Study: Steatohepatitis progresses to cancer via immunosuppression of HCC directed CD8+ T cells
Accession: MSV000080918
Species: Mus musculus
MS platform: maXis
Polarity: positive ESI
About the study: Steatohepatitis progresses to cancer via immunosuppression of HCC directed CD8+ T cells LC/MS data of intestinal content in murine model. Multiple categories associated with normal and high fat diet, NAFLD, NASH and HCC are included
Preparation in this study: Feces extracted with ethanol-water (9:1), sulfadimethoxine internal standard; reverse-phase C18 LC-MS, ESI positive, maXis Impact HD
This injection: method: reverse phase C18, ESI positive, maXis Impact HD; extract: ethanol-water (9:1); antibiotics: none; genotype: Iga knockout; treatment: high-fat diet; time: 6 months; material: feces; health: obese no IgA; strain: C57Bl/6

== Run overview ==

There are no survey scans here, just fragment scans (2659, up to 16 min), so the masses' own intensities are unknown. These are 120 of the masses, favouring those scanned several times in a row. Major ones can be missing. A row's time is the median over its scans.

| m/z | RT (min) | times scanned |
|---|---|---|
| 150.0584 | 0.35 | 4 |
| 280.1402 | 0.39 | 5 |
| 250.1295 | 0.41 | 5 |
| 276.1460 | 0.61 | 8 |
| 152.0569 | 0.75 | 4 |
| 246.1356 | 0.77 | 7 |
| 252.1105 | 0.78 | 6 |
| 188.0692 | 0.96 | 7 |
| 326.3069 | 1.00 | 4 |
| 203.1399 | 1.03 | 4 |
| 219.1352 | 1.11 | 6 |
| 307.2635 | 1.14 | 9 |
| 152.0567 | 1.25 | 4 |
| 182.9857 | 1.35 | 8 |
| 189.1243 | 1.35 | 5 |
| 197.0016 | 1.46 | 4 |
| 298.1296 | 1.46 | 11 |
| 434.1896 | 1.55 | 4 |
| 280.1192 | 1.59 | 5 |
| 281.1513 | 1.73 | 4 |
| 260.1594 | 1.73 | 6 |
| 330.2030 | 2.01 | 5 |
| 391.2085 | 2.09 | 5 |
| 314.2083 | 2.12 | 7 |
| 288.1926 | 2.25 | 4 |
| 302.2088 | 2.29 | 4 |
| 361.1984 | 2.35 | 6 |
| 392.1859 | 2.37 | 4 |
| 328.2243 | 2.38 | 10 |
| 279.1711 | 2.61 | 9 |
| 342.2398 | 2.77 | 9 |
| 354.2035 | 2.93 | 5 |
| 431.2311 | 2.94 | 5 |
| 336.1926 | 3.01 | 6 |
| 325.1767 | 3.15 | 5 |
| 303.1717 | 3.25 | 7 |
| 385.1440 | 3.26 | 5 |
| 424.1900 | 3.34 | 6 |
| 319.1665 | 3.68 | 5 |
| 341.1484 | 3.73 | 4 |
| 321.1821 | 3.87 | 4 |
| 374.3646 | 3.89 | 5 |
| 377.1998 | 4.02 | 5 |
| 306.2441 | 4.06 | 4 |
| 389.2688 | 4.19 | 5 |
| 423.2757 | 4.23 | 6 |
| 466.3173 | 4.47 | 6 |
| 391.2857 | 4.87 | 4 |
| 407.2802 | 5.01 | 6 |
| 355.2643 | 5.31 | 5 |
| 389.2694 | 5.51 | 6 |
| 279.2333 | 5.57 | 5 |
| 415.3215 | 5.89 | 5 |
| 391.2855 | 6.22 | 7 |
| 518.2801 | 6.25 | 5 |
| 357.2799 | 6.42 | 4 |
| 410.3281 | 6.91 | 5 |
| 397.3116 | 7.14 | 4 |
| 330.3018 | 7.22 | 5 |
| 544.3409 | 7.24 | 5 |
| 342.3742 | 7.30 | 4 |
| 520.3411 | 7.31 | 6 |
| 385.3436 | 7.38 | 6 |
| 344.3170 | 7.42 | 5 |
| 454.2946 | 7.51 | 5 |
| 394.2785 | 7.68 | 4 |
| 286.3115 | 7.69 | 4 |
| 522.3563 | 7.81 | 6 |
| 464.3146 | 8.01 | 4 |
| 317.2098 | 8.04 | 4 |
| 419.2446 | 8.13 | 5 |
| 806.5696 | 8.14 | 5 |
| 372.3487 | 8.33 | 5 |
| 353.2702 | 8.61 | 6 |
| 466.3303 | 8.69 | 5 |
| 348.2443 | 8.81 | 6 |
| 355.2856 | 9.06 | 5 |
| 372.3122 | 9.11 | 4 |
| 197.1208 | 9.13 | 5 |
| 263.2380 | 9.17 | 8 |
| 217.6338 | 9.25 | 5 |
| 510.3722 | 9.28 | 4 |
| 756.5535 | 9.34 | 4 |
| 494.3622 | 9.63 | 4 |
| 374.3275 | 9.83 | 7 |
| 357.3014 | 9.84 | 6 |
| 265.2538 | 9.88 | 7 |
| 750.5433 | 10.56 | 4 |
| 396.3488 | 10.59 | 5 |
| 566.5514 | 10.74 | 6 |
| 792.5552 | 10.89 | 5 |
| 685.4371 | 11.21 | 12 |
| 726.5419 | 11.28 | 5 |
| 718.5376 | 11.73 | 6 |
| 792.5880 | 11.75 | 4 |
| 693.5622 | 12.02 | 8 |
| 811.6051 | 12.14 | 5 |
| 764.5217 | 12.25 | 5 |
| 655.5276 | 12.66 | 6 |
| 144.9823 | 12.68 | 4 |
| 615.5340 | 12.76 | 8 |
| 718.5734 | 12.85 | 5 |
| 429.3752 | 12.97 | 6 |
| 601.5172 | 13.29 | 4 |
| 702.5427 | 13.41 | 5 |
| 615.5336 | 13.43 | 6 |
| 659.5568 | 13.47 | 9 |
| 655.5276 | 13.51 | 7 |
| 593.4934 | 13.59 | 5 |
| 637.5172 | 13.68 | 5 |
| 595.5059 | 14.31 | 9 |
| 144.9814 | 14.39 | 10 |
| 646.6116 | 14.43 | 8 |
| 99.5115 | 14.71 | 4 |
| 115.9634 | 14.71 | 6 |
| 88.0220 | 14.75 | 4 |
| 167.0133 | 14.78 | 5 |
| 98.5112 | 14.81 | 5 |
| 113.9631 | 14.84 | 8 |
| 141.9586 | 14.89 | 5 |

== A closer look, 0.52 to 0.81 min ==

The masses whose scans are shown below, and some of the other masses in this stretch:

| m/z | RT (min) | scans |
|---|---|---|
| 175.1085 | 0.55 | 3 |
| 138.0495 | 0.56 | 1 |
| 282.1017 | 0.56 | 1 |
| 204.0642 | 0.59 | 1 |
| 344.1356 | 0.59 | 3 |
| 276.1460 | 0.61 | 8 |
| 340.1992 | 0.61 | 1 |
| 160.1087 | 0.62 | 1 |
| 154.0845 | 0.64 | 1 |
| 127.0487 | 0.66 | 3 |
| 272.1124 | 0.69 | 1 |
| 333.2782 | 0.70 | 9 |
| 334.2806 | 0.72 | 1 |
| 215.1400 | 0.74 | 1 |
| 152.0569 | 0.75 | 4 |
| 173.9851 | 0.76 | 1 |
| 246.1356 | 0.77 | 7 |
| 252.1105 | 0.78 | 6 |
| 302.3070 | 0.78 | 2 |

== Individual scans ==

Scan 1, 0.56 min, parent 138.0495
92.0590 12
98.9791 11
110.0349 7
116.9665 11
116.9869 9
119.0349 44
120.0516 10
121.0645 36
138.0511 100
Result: Tentative composition C5H5N4O+. The selected precursor is its M+1 isotope peak.

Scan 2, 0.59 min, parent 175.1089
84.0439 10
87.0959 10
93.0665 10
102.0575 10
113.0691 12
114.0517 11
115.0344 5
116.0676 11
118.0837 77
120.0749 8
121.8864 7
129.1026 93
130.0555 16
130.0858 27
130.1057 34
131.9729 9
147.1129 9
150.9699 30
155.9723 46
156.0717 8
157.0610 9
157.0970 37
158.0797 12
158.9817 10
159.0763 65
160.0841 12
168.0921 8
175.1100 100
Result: Losses from the precursor: H2O to 157.0970, CH3NO to 130.0858, CH2O2 to 129.1026, C3H9NO2 to 84.0439. By mass alone: 159.0763 C6H11N2O3+, 157.0970 C7H13N2O2+, 147.1129 C6H15N2O2+, 129.1026 C6H13N2O+, 84.0439 C4H6NO+. No formula scored well. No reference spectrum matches.

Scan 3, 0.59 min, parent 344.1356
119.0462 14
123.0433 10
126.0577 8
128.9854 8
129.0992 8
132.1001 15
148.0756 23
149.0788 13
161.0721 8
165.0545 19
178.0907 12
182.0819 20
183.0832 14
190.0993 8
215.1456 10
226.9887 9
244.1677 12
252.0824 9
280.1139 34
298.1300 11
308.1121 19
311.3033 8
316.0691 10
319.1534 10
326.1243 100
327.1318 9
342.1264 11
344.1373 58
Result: Losses from the precursor: H2O to 326.1243, CH2O2 to 298.1300, C6H10O5 to 182.0819. No formula scored well. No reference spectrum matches.

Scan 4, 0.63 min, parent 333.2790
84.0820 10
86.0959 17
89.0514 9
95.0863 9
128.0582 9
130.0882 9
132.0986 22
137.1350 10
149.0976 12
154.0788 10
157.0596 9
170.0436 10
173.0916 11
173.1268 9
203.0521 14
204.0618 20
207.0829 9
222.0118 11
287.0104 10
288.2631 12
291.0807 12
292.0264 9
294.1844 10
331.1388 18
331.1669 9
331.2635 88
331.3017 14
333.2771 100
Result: By mass alone: 86.0959 C5H12N+. Commonly read as 86.0959 (leucine or isoleucine immonium), though other structures fit. No formula scored well. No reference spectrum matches.

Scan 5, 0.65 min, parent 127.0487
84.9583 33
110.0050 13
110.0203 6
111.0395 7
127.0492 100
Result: Reads as inorganic or metal-containing ion. A better scan would help confirm this.

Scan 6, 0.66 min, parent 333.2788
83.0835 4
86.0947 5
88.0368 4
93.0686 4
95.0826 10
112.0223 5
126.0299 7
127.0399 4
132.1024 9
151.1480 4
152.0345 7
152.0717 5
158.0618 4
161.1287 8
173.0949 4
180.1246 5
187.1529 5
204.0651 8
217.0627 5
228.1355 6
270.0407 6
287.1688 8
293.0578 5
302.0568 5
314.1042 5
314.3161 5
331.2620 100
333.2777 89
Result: Tentative composition C20H38NaO2+. Another ion of the same compound would help confirm this.

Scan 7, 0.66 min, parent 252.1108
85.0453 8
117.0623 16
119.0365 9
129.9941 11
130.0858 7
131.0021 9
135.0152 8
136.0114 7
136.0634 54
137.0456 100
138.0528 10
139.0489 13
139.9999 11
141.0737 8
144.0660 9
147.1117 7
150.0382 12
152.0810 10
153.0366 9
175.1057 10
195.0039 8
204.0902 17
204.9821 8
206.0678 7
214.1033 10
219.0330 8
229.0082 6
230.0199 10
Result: Likely formula C10H13N5O3 ([M+H]+, ion C10H14N5O3+). A better scan would help confirm this.
Candidates for C10H13N5O3 [M+H]+, with the chance of each:
  cordycepin, Nc1ncnc2c1ncn2C1OC(CO)CC1O, p=0.15
  Oxetanocin A, Nc1ncnc2c1ncn2C1OC(CO)C1CO, p=0.03
  something else, p=0.82

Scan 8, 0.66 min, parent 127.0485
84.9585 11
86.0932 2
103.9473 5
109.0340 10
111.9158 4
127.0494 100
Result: Reads as inorganic or metal-containing ion. A better scan would help confirm this.

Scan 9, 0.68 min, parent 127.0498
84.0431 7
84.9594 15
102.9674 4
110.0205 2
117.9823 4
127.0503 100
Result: Losses from the precursor: HNCO to 84.0431. Tentative composition C5H7N2O2+. A better scan would help confirm this.

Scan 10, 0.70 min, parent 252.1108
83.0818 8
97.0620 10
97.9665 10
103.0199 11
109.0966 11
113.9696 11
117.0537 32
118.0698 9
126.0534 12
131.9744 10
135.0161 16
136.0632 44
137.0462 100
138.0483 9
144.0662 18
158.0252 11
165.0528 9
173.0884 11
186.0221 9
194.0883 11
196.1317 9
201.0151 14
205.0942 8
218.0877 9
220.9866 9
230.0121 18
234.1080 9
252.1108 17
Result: Likely formula C10H13N5O3 ([M+H]+, ion C10H14N5O3+). A better scan would help confirm this.
Candidates for C10H13N5O3 [M+H]+, with the chance of each:
  cordycepin, Nc1ncnc2c1ncn2C1OC(CO)CC1O, p=0.09
  Deoxyadenosine, Nc1ncnc2c1ncn2C1CC(O)C(CO)O1, p=0.03
  5'-deoxyadenosine, CC1OC(n2cnc3c(N)ncnc32)C(O)C1O, p=0.03
  Oxetanocin A, Nc1ncnc2c1ncn2C1OC(CO)C1CO, p=0.03
  something else, p=0.82

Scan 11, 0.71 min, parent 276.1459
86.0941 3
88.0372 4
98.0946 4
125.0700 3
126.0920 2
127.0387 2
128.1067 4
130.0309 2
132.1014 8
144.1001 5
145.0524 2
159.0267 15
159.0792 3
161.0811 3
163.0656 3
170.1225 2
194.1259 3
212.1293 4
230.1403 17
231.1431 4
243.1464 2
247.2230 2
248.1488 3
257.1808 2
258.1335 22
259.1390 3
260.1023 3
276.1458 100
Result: Losses from the precursor: H2O to 258.1335, CH2O2 to 230.1403, CH2O2 + H2O to 212.1293. By mass alone: 126.0920 C7H12NO+. No formula scored well. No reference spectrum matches.

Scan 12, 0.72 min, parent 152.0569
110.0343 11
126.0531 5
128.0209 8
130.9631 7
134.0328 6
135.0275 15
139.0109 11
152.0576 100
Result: Tentative composition C5H6N5O+.

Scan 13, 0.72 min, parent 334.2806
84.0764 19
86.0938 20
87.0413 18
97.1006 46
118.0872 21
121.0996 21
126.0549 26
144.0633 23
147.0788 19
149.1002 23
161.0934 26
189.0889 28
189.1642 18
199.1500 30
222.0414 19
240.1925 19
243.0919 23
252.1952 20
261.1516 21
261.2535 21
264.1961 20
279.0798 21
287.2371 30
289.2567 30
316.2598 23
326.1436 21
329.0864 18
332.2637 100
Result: By mass alone: 126.0549 C6H8NO2+, 97.1006 C7H13+. No formula scored well. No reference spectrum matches.

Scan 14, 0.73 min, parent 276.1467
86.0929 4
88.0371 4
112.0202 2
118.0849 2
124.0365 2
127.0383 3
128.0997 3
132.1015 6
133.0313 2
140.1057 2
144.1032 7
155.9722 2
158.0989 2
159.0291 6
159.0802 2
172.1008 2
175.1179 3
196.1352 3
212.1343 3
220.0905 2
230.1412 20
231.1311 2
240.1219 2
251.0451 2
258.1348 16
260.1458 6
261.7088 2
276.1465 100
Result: Losses from the precursor: H2O to 258.1348, CH2O2 to 230.1412, C5H8O4 to 144.1032. No formula scored well. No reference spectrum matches.

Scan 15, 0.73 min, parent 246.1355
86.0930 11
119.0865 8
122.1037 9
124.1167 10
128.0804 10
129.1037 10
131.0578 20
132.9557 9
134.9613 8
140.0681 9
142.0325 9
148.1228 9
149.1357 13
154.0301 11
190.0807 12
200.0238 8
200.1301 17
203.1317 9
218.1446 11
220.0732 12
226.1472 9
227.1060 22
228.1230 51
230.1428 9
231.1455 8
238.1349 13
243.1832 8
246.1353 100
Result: Losses from the precursor: H2O to 228.1230, CH2O2 to 200.1301. No formula scored well. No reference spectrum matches.

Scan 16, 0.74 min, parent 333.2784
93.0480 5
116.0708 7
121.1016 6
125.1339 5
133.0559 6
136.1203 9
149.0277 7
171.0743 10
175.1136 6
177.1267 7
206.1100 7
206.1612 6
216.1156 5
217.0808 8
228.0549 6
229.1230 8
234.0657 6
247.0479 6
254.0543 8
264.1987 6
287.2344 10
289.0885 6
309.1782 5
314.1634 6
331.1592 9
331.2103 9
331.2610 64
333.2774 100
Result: Losses from the precursor: C2H6O to 287.2344. Tentative composition C20H38NaO2+. Another ion of the same compound would help confirm this.

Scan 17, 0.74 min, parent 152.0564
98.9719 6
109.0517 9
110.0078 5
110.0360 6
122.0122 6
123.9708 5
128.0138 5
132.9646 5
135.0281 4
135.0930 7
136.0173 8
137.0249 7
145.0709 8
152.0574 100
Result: Losses from the precursor: C3H6 to 110.0078. Tentative composition C5H6N5O+. A better scan would help confirm this.

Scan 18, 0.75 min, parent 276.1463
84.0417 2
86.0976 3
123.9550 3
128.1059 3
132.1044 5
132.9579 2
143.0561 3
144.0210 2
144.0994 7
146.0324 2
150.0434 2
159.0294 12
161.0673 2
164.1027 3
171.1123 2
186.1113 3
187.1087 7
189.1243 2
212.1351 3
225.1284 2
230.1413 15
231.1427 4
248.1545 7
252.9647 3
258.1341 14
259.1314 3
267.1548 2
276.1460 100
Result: Losses from the precursor: H2O to 258.1341. No formula scored well. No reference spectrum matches.

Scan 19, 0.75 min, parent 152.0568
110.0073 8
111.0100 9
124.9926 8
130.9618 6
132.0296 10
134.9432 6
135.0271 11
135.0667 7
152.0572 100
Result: Tentative composition C5H6N5O+. A better scan would help confirm this.

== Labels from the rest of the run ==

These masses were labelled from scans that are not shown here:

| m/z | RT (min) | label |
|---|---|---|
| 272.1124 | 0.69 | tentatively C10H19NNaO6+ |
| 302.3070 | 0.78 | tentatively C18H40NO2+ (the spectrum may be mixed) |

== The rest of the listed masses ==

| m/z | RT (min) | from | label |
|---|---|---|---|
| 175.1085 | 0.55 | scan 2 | not assigned |
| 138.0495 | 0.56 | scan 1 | perhaps an isotope peak of C5H5N4O+ |
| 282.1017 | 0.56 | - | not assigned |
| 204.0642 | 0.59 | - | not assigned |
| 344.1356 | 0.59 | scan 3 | not assigned |
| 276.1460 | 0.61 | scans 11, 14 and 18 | not assigned |
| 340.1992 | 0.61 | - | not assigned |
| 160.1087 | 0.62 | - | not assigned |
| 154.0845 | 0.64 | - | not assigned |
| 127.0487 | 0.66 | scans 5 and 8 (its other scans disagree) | probably an inorganic or metal-containing ion |
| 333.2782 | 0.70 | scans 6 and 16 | tentatively C20H38NaO2+ |
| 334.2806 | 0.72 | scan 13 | not assigned |
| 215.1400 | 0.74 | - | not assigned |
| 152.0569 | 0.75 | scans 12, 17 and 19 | tentatively C5H6N5O+ |
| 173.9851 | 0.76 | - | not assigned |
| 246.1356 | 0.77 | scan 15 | not assigned |
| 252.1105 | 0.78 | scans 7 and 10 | probably C10H13N5O3 [M+H]+ |